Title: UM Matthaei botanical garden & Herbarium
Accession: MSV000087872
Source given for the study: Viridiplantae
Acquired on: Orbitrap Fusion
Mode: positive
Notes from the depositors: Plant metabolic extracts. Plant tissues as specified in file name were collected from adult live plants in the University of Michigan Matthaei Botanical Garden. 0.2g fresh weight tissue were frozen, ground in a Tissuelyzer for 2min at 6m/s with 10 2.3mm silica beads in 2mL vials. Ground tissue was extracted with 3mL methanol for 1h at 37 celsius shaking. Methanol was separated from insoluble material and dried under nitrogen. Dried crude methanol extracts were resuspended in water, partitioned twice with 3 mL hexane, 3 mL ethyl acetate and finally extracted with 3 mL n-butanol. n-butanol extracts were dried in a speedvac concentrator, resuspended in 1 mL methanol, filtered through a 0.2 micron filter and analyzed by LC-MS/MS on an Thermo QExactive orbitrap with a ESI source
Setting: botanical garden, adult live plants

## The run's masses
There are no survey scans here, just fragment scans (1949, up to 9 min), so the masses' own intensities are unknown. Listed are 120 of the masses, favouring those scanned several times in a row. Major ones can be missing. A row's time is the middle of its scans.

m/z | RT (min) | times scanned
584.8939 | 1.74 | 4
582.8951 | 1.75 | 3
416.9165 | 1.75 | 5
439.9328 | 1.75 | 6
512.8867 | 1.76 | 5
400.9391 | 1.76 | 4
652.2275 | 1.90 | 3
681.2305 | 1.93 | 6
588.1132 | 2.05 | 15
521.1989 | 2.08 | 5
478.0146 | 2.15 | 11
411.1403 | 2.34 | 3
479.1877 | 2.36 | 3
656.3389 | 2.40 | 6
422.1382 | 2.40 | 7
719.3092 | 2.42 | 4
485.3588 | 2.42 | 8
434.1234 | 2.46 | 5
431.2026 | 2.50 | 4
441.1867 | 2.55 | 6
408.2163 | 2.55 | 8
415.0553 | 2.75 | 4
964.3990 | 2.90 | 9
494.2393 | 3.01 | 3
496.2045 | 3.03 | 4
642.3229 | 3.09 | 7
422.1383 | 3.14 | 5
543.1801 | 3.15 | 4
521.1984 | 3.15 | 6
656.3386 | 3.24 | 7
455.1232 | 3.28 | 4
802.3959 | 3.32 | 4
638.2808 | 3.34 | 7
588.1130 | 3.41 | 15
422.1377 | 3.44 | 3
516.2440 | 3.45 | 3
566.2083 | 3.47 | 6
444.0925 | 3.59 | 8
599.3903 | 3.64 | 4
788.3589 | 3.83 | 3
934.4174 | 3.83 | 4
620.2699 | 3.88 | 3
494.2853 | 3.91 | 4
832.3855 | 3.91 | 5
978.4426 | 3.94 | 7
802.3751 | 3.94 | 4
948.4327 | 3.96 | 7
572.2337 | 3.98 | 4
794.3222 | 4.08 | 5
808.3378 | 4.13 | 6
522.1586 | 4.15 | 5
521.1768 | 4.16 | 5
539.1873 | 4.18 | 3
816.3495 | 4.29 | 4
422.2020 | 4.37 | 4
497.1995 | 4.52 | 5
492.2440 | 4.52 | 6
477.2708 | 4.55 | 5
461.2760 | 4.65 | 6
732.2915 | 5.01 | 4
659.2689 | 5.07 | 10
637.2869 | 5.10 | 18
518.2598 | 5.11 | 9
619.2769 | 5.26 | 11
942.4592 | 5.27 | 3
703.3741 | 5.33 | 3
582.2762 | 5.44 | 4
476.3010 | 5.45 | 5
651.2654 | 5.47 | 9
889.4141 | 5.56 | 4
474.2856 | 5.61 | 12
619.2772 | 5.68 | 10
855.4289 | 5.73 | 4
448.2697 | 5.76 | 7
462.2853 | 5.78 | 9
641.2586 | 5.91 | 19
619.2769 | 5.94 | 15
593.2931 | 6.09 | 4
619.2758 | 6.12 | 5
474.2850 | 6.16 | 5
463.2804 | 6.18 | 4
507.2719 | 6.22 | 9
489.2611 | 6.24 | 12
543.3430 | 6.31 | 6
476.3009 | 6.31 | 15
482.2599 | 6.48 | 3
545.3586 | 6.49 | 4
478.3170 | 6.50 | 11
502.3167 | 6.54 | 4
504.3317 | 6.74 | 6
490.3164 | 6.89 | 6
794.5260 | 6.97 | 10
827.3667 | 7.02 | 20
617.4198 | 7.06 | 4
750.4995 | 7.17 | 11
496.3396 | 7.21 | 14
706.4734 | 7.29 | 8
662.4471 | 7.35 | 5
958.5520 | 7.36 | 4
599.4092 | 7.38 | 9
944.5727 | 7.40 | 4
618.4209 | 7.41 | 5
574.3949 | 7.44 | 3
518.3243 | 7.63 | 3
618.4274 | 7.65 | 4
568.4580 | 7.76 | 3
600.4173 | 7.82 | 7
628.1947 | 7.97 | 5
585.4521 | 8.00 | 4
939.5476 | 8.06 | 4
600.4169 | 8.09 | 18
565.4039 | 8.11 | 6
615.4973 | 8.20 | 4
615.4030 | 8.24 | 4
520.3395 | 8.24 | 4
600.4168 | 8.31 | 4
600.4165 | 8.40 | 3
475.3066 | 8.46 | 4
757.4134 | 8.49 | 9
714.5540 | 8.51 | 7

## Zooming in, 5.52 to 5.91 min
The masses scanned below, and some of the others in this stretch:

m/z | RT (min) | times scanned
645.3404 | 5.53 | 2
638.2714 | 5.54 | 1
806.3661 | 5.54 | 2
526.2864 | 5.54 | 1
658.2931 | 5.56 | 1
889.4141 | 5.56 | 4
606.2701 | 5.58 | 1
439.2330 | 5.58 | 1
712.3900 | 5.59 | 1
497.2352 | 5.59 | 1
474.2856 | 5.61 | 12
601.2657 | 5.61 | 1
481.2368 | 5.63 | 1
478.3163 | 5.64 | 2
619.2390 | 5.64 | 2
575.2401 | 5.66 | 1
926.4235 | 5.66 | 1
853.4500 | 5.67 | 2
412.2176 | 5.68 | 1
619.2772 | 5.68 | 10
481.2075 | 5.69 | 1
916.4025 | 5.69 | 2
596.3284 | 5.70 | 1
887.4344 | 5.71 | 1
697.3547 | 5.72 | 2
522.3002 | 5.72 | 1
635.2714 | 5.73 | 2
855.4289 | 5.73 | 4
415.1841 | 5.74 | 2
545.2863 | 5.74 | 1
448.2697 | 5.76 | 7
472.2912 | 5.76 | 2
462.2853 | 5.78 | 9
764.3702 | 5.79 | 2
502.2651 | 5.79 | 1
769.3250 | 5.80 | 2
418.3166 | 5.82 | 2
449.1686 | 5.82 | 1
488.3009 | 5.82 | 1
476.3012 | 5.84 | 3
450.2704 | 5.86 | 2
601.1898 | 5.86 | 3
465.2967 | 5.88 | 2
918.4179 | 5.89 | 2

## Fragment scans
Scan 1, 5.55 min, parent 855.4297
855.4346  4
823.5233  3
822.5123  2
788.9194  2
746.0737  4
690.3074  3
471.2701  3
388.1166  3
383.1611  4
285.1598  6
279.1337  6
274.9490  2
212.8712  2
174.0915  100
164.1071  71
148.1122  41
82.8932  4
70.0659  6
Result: Tentative composition C46H59N6O10+.
Peak assignments:
- 70.0659 C4H8N+
- 148.1122 C10H14N+
- 164.1071 C10H14NO+
- 174.0915 C11H12NO+
- 279.1337 C14H19N2O4+
- 285.1598 C17H21N2O2+
- 855.4346 C46H59N6O10+ precursor
Ranked candidates for C46H58N6O10 [M+H]+:
- CCCCCC(=O)Oc1ccc2cc1Oc1ccc(cc1)CC1C(=O)N(C)C(C2)C(=O)NC(C)C(=O)NC(C)C(=O)N(C)C(Cc2ccc(OC)cc2)C(=O)NC(C)C(=O)N1C: 0.35
- other: 0.65

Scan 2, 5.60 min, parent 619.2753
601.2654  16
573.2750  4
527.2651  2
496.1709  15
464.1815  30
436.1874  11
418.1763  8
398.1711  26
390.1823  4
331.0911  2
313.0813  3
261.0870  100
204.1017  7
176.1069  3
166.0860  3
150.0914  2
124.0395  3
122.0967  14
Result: Precursor loses H2O to 601.2654. Candidate ion formulas, none certain: C34H40FN4O4S+ 0.63. The first would be C34H39FN4O4S as [M+H]+. If C34H40FN4O4S+: fragments: 601.2654 C34H38FN4O3S+, 496.1709 C26H27FN3O4S+, 464.1815 C26H27FN3O2S+, 398.1711 C22H25FN3OS+, 204.1017 C12H14NO2+, 122.0967 C8H12N+. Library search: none.

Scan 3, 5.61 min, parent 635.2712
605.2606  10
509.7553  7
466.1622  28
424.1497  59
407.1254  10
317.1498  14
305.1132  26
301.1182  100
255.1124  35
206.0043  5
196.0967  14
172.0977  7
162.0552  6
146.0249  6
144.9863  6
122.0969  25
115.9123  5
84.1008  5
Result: Tentative composition C33H39N4O9+. This scan alone may not settle the call.
Peak assignments:
- 122.0969 C8H12N+
- 162.0552 C9H8NO2+
- 172.0977 C8H14NO3+
- 196.0967 C10H14NO3+
- 206.0043 C4H4N3O7+
- 255.1124 C15H15N2O2+
- 301.1182 C16H17N2O4+
- 305.1132 C15H17N2O5+
- 317.1498 C17H21N2O4+
- 407.1254 C22H19N2O6+
- 466.1622 C24H24N3O7+
- 605.2606 C32H37N4O8+ loss of CH2O

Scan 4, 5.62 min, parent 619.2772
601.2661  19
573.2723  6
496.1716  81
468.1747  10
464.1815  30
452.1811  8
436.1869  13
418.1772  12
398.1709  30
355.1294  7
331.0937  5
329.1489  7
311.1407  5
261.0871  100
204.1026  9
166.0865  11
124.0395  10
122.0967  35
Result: Likely formula C33H38N4O8 ([M+H]+, ion C33H39N4O8+). This scan alone may not settle the call.
Peak assignments:
- 122.0967 C8H12N+
- 124.0395 C6H6NO2+
- 166.0865 C9H12NO2+
- 204.1026 C12H14NO2+
- 261.0871 C13H13N2O4+
- 331.0937 C16H15N2O6+
- 355.1294 C19H19N2O5+
- 398.1709 C21H24N3O5+
- 418.1772 C24H24N3O4+
- 436.1869 C24H26N3O5+
- 452.1811 C24H26N3O6+
- 464.1815 C25H26N3O6+
- 496.1716 C25H26N3O8+
- 573.2723 C32H37N4O6+ loss of CH2O2
- 601.2661 C33H37N4O7+ loss of H2O

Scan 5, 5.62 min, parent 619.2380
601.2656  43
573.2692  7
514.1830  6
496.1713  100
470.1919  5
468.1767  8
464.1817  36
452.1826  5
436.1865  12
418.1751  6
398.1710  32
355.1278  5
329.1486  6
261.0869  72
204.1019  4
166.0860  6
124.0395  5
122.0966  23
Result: The ion is C31H39O13+. This scan alone may not settle the call.

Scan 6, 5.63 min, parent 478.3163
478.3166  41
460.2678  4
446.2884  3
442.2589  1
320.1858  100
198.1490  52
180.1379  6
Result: Likely formula C27H43NO6 ([M+H]+, ion C27H44NO6+).
Peak assignments:
- 180.1379 C11H18NO+
- 198.1490 C11H20NO2+
- 320.1858 C18H26NO4+
- 478.3166 C27H44NO6+ precursor

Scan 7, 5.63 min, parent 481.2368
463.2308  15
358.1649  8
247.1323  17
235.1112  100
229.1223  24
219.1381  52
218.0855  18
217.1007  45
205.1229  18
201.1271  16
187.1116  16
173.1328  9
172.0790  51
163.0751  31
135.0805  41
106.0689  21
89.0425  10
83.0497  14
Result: Candidate ion formulas, none certain: C24H37N2O6S+ 0.59. If C24H37N2O6S+: assigned ions: 358.1649 C20H24NO5+, 247.1323 C15H19O3+, 229.1223 C15H17O2+, 219.1381 C14H19O2+, 218.0855 C9H16NO3S+, 205.1229 C13H17O2+, 201.1271 C14H17O+, 187.1116 C13H15O+, 173.1328 C13H17+, 172.0790 C8H14NOS+, 163.0751 C10H11O2+, 135.0805 C9H11O+, 106.0689 C4H12NS+, 89.0425 C4H9S+, 83.0497 C5H7O+. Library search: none.

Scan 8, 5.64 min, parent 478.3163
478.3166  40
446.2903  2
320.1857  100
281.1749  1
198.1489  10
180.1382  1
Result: The ion is C27H44NO6+.
Peak assignments:
- 198.1489 C11H20NO2+
- 320.1857 C18H26NO4+
- 478.3166 C27H44NO6+ precursor

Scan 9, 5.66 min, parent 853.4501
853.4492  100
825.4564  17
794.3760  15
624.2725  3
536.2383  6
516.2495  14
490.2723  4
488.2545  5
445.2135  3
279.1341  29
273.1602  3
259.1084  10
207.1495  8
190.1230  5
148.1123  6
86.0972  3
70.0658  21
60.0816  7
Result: Precursor loses CO to 825.4564. Fragments with one fitting formula: 148.1123 C10H14N+. Formula: undetermined. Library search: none.

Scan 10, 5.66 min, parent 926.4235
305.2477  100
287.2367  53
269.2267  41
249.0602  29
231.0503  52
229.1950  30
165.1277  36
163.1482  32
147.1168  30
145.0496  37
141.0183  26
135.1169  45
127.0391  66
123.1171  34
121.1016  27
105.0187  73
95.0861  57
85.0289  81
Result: Fragments with one fitting formula: 165.1277 C11H17O+, 163.1482 C12H19+, 147.1168 C11H15+, 145.0496 C6H9O4+, 141.0183 C6H5O4+, 135.1169 C10H15+, 127.0391 C6H7O3+, 123.1171 C9H15+, 121.1016 C9H13+, 105.0187 C3H5O4+, 95.0861 C7H11+, 85.0289 C4H5O2+. Formula: undetermined. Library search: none.

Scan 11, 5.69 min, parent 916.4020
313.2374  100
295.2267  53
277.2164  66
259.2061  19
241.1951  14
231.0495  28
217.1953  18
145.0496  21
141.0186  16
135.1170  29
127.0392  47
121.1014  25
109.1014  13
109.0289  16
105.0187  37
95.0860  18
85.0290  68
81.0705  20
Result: Likely formula C39H62O23 ([M+NH4]+, ion C39H66NO23+).
Peak assignments:
- 81.0705 C6H9+
- 85.0290 C4H5O2+
- 95.0860 C7H11+
- 105.0187 C3H5O4+
- 109.0289 C6H5O2+
- 109.1014 C8H13+
- 121.1014 C9H13+
- 127.0392 C6H7O3+
- 135.1170 C10H15+
- 141.0186 C6H5O4+
- 145.0496 C6H9O4+
- 217.1953 C16H25+
- 231.0495 C9H11O7+
- 241.1951 C18H25+
- 259.2061 C18H27O+
- 277.2164 C18H29O2+
- 295.2267 C18H31O3+
- 313.2374 C18H33O4+

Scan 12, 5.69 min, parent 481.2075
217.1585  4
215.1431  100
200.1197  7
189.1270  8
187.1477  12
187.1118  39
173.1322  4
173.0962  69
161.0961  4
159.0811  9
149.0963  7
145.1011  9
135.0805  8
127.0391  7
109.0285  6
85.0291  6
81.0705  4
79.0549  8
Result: Tentative composition C24H33O10+.
Peak assignments:
- 79.0549 C6H7+
- 85.0291 C4H5O2+
- 109.0285 C6H5O2+
- 127.0391 C6H7O3+
- 135.0805 C9H11O+
- 145.1011 C11H13+
- 149.0963 C10H13O+
- 159.0811 C11H11O+
- 161.0961 C11H13O+
- 173.0962 C12H13O+
- 187.1118 C13H15O+
- 187.1477 C14H19+
- 189.1270 C13H17O+
- 215.1431 C15H19O+

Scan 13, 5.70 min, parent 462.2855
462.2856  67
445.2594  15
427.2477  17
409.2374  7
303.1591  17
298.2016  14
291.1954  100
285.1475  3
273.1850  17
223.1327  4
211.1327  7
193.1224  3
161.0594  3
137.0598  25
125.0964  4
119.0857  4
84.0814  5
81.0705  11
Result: The ion is C26H40NO6+.
Peak assignments:
- 81.0705 C6H9+
- 84.0814 C5H10N+
- 125.0964 C8H13O+
- 137.0598 C8H9O2+
- 211.1327 C12H19O3+
- 273.1850 C18H25O2+
- 291.1954 C18H27O3+
- 298.2016 C16H28NO4+
- 303.1591 C18H23O4+
- 409.2374 C26H33O4+ loss of 2 H2O + NH3
- 427.2477 C26H35O5+ loss of H2O + NH3
- 445.2594 C26H37O6+ loss of NH3
- 462.2856 C26H40NO6+ precursor

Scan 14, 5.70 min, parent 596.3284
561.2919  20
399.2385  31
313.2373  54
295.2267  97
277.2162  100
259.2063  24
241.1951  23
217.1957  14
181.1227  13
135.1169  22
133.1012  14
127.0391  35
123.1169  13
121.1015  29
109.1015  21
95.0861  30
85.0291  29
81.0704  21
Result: Tentative composition C27H50NO13+.
Peak assignments:
- 81.0704 C6H9+
- 85.0291 C4H5O2+
- 95.0861 C7H11+
- 109.1015 C8H13+
- 121.1015 C9H13+
- 123.1169 C9H15+
- 127.0391 C6H7O3+
- 133.1012 C10H13+
- 135.1169 C10H15+
- 181.1227 C11H17O2+
- 217.1957 C16H25+
- 241.1951 C18H25+
- 259.2063 C18H27O+
- 277.2162 C18H29O2+
- 295.2267 C18H31O3+
- 313.2373 C18H33O4+
- 399.2385 C21H35O7+
- 561.2919 C27H45O12+ loss of H2O + NH3

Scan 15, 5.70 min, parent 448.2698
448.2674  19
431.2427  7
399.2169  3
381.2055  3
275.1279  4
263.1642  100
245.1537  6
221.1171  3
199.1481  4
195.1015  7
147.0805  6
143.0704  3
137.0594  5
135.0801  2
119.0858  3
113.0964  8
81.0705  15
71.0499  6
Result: The ion is C25H38NO6+.
Peak assignments:
- 71.0499 C4H7O+
- 81.0705 C6H9+
- 113.0964 C7H13O+
- 137.0594 C8H9O2+
- 147.0805 C10H11O+
- 195.1015 C11H15O3+
- 245.1537 C16H21O2+
- 263.1642 C16H23O3+
- 431.2427 C25H35O6+ loss of NH3
- 448.2674 C25H38NO6+ precursor

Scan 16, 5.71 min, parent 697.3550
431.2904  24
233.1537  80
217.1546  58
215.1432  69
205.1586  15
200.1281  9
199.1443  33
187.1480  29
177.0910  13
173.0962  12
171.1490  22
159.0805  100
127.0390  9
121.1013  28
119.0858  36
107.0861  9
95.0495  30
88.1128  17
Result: Fragments with one fitting formula: 171.1490 C9H19N2O+, 127.0390 C6H7O3+, 121.1013 C9H13+, 119.0858 C9H11+, 107.0861 C8H11+, 95.0495 C6H7O+. Formula: undetermined. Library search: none.

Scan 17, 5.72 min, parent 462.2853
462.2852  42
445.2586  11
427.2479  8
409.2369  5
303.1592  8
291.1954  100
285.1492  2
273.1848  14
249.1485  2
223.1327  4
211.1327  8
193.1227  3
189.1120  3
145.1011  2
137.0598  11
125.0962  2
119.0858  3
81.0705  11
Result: The ion is C26H40NO6+.
Peak assignments:
- 81.0705 C6H9+
- 137.0598 C8H9O2+
- 211.1327 C12H19O3+
- 223.1327 C13H19O3+
- 273.1848 C18H25O2+
- 291.1954 C18H27O3+
- 303.1592 C18H23O4+
- 409.2369 C26H33O4+ loss of 2 H2O + NH3
- 427.2479 C26H35O5+ loss of H2O + NH3
- 445.2586 C26H37O6+ loss of NH3
- 462.2852 C26H40NO6+ precursor

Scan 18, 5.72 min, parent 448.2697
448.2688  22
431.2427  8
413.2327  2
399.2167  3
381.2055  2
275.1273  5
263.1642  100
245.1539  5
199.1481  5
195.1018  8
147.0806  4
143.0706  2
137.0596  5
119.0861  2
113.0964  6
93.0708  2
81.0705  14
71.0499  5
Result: The ion is C25H38NO6+.
Peak assignments:
- 71.0499 C4H7O+
- 81.0705 C6H9+
- 113.0964 C7H13O+
- 137.0596 C8H9O2+
- 147.0806 C10H11O+
- 195.1018 C11H15O3+
- 199.1481 C15H19+
- 245.1539 C16H21O2+
- 263.1642 C16H23O3+
- 275.1273 C16H19O4+
- 431.2427 C25H35O6+ loss of NH3
- 448.2688 C25H38NO6+ precursor

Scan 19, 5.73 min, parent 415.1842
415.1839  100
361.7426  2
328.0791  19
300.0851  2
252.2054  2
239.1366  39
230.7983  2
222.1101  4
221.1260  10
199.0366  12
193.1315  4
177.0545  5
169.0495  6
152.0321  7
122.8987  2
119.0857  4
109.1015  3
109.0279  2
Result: Likely formula C20H28N2O6 ([M+Na]+, ion C20H28N2NaO6+). Class: Carboxylic acids and derivatives.
Peak assignments:
- 109.0279 C6H5O2+
- 109.1015 C8H13+
- 119.0857 C9H11+
- 152.0321 C5H7NNaO3+
- 169.0495 C8H9O4+
- 177.0545 C10H9O3+
- 193.1315 C9H18N2NaO+
- 199.0366 C10H8NaO3+
- 221.1260 C10H18N2NaO2+
- 222.1101 C10H17NNaO3+
- 239.1366 C10H20N2NaO3+
- 300.0851 C14H15NNaO5+
- 328.0791 C15H15NNaO6+ loss of C5H13N
- 415.1839 C20H28N2NaO6+ precursor

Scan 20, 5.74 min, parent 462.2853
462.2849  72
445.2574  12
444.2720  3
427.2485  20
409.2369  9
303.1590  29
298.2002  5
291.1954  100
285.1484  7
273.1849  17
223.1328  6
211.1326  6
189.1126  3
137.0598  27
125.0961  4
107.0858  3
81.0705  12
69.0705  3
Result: The ion is C26H40NO6+.
Peak assignments:
- 81.0705 C6H9+
- 137.0598 C8H9O2+
- 211.1326 C12H19O3+
- 223.1328 C13H19O3+
- 273.1849 C18H25O2+
- 285.1484 C18H21O3+
- 291.1954 C18H27O3+
- 303.1590 C18H23O4+
- 409.2369 C26H33O4+ loss of 2 H2O + NH3
- 427.2485 C26H35O5+ loss of H2O + NH3
- 462.2849 C26H40NO6+ precursor

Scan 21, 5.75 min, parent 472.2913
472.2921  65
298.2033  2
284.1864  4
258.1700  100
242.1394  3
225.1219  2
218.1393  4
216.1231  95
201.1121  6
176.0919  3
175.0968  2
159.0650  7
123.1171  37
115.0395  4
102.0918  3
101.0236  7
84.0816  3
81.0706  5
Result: Fragments with one fitting formula: 123.1171 C9H15+, 101.0236 C4H5O3+. Candidate ion formulas, none certain: C24H42NO8+ 0.39. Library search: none.

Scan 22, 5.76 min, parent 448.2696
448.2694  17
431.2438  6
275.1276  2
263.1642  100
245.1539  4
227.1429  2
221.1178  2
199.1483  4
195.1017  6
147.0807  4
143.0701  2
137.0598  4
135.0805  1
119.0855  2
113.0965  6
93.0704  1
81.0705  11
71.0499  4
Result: The ion is C25H38NO6+.
Peak assignments:
- 81.0705 C6H9+
- 113.0965 C7H13O+
- 137.0598 C8H9O2+
- 147.0807 C10H11O+
- 195.1017 C11H15O3+
- 245.1539 C16H21O2+
- 263.1642 C16H23O3+
- 431.2438 C25H35O6+ loss of NH3
- 448.2694 C25H38NO6+ precursor

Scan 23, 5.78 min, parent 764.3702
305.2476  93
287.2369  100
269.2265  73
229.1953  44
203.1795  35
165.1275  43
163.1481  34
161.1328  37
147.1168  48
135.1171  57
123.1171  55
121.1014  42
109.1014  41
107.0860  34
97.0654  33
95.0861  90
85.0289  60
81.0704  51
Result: Likely formula C35H54O17 ([M+NH4]+, ion C35H58NO17+). Class: Prenol lipids.
Peak assignments:
- 81.0704 C6H9+
- 85.0289 C4H5O2+
- 95.0861 C7H11+
- 97.0654 C6H9O+
- 107.0860 C8H11+
- 109.1014 C8H13+
- 121.1014 C9H13+
- 123.1171 C9H15+
- 135.1171 C10H15+
- 147.1168 C11H15+
- 161.1328 C12H17+
- 163.1481 C12H19+
- 165.1275 C11H17O+
- 203.1795 C15H23+
- 229.1953 C17H25+
- 269.2265 C20H29+
- 287.2369 C20H31O+
- 305.2476 C20H33O2+

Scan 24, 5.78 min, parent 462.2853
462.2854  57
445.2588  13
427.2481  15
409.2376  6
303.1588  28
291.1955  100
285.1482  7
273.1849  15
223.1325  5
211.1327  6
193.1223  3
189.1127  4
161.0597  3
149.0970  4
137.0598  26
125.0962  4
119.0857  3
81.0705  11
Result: The ion is C26H40NO6+.
Peak assignments:
- 81.0705 C6H9+
- 137.0598 C8H9O2+
- 149.0970 C10H13O+
- 211.1327 C12H19O3+
- 223.1325 C13H19O3+
- 273.1849 C18H25O2+
- 285.1482 C18H21O3+
- 291.1955 C18H27O3+
- 303.1588 C18H23O4+
- 409.2376 C26H33O4+ loss of 2 H2O + NH3
- 427.2481 C26H35O5+ loss of H2O + NH3
- 445.2588 C26H37O6+ loss of NH3
- 462.2854 C26H40NO6+ precursor

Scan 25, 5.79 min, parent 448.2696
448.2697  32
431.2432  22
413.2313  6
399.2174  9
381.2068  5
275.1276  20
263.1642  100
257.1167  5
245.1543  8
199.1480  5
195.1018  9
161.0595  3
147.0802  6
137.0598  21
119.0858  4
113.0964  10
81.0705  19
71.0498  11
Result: The ion is C25H38NO6+.
Peak assignments:
- 71.0498 C4H7O+
- 81.0705 C6H9+
- 113.0964 C7H13O+
- 137.0598 C8H9O2+
- 147.0802 C10H11O+
- 195.1018 C11H15O3+
- 199.1480 C15H19+
- 245.1543 C16H21O2+
- 257.1167 C16H17O3+
- 263.1642 C16H23O3+
- 275.1276 C16H19O4+
- 381.2068 C24H29O4+
- 399.2174 C24H31O5+
- 431.2432 C25H35O6+ loss of NH3
- 448.2697 C25H38NO6+ precursor

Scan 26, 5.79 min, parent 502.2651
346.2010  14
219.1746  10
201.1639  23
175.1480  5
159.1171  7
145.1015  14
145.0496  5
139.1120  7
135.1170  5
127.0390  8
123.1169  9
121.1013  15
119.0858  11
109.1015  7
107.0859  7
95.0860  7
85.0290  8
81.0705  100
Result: Tentative composition C24H40NO10+.
Peak assignments:
- 81.0705 C6H9+
- 85.0290 C4H5O2+
- 95.0860 C7H11+
- 107.0859 C8H11+
- 109.1015 C8H13+
- 119.0858 C9H11+
- 121.1013 C9H13+
- 123.1169 C9H15+
- 127.0390 C6H7O3+
- 135.1170 C10H15+
- 139.1120 C9H15O+
- 145.0496 C6H9O4+
- 145.1015 C11H13+
- 159.1171 C12H15+
- 175.1480 C13H19+
- 201.1639 C15H21+
- 219.1746 C15H23O+

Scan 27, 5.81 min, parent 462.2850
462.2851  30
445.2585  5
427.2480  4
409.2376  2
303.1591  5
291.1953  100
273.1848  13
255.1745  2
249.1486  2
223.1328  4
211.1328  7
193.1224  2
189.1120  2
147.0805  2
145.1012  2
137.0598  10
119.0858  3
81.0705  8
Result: The ion is C26H40NO6+.
Peak assignments:
- 81.0705 C6H9+
- 137.0598 C8H9O2+
- 211.1328 C12H19O3+
- 273.1848 C18H25O2+
- 291.1953 C18H27O3+
- 303.1591 C18H23O4+
- 427.2480 C26H35O5+ loss of H2O + NH3
- 445.2585 C26H37O6+ loss of NH3
- 462.2851 C26H40NO6+ precursor

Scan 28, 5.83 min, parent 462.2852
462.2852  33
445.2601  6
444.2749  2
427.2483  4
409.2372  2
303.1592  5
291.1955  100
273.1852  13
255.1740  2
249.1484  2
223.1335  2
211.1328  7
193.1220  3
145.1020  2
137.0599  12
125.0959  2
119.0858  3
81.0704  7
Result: The ion is C26H40NO6+.
Peak assignments:
- 81.0704 C6H9+
- 137.0599 C8H9O2+
- 211.1328 C12H19O3+
- 273.1852 C18H25O2+
- 291.1955 C18H27O3+
- 303.1592 C18H23O4+
- 445.2601 C26H37O6+ loss of NH3
- 462.2852 C26H40NO6+ precursor

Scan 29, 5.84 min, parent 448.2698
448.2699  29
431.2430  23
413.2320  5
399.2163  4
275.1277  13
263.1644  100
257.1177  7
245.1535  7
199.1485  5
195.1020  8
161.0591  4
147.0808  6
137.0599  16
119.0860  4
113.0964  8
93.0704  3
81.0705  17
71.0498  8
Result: The ion is C25H38NO6+.
Peak assignments:
- 71.0498 C4H7O+
- 81.0705 C6H9+
- 113.0964 C7H13O+
- 137.0599 C8H9O2+
- 147.0808 C10H11O+
- 195.1020 C11H15O3+
- 199.1485 C15H19+
- 245.1535 C16H21O2+
- 257.1177 C16H17O3+
- 263.1644 C16H23O3+
- 275.1277 C16H19O4+
- 413.2320 C25H33O5+ loss of H2O + NH3
- 431.2430 C25H35O6+ loss of NH3
- 448.2699 C25H38NO6+ precursor

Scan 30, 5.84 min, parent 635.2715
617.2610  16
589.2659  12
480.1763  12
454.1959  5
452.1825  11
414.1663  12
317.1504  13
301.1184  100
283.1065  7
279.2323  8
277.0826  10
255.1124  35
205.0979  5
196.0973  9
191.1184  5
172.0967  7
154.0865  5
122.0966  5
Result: Precursor loses H2O to 617.2610, CH2O2 to 589.2659. Candidate ion formulas, none certain: C33H39N4O9+ 0.61; C34H43N4O4S2+ 0.13. The first would be C33H38N4O9 as [M+H]+. If C33H39N4O9+: fragments: 617.2610 C33H37N4O8+, 589.2659 C32H37N4O7+, 480.1763 C25H26N3O7+, 452.1825 C24H26N3O6+, 414.1663 C21H24N3O6+, 317.1504 C17H21N2O4+, 301.1184 C16H17N2O4+, 279.2323 C18H31O2+, 277.0826 C13H13N2O5+, 255.1124 C15H15N2O2+, 205.0979 C11H13N2O2+, 196.0973 C10H14NO3+, 191.1184 C11H15N2O+, 172.0967 C8H14NO3+, 154.0865 C8H12NO2+, 122.0966 C8H12N+. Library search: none.

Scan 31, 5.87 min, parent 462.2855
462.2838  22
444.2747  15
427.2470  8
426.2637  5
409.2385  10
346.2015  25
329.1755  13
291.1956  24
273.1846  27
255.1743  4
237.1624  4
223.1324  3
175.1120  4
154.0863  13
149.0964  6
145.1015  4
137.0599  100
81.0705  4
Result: Tentative composition C26H40NO6+.
Peak assignments:
- 81.0705 C6H9+
- 137.0599 C8H9O2+
- 149.0964 C10H13O+
- 154.0863 C8H12NO2+
- 175.1120 C12H15O+
- 273.1846 C18H25O2+
- 291.1956 C18H27O3+
- 329.1755 C20H25O4+
- 346.2015 C20H28NO4+
- 409.2385 C26H33O4+ loss of 2 H2O + NH3
- 426.2637 C26H36NO4+ loss of 2 H2O
- 444.2747 C26H38NO5+ loss of H2O
- 462.2838 C26H40NO6+ precursor

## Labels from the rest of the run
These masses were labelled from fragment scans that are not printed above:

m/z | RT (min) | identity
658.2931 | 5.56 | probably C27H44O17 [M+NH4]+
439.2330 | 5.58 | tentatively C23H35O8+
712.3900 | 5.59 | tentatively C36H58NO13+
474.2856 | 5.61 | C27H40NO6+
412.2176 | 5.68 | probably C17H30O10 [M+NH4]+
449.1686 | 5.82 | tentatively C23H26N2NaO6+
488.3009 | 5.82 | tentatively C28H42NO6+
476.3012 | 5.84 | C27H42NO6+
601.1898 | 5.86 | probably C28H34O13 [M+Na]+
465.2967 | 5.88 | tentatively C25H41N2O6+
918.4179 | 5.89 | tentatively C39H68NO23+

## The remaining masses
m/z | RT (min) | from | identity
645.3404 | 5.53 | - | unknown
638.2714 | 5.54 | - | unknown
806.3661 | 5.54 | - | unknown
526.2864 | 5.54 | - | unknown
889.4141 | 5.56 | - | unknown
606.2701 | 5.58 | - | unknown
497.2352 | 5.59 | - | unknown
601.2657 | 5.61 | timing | probably [M+H-H2O]+ of the molecule that gives 619.2772 (C33H38N4O8)
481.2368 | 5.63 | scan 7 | unknown
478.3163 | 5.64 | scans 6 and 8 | probably C27H43NO6 [M+H]+
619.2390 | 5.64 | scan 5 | probably C31H39O13+
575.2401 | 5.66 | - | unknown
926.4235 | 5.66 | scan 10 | unknown
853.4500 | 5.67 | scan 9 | unknown
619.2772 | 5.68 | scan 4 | probably C33H38N4O8 [M+H]+
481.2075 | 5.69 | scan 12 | tentatively C24H33O10+
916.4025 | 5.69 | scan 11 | probably C39H62O23 [M+NH4]+
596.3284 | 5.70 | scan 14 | tentatively C27H50NO13+
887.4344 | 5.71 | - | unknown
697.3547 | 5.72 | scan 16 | unknown
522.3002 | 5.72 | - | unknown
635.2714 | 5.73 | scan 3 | tentatively C33H39N4O9+
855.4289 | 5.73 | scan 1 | tentatively C46H59N6O10+
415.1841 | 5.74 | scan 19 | probably C20H28N2O6 [M+Na]+
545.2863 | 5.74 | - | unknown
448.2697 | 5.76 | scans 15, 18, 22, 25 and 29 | C25H38NO6+
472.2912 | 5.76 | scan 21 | unknown
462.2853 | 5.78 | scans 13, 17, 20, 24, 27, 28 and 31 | C26H40NO6+
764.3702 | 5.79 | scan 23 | probably C35H54O17 [M+NH4]+
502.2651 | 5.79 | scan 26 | tentatively C24H40NO10+
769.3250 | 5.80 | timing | probably [M+Na]+ of the molecule that gives 764.3702 (C35H54O17)
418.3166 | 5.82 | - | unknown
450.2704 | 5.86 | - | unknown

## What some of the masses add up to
- At 5.68 min, 2 masses probably come from one molecule, C33H38N4O8: 619.2772 [M+H]+ and 601.2657 [M+H-H2O]+.
- At 5.79 min, 2 masses probably come from one molecule, C35H54O17: 764.3702 [M+NH4]+ and 769.3250 [M+Na]+.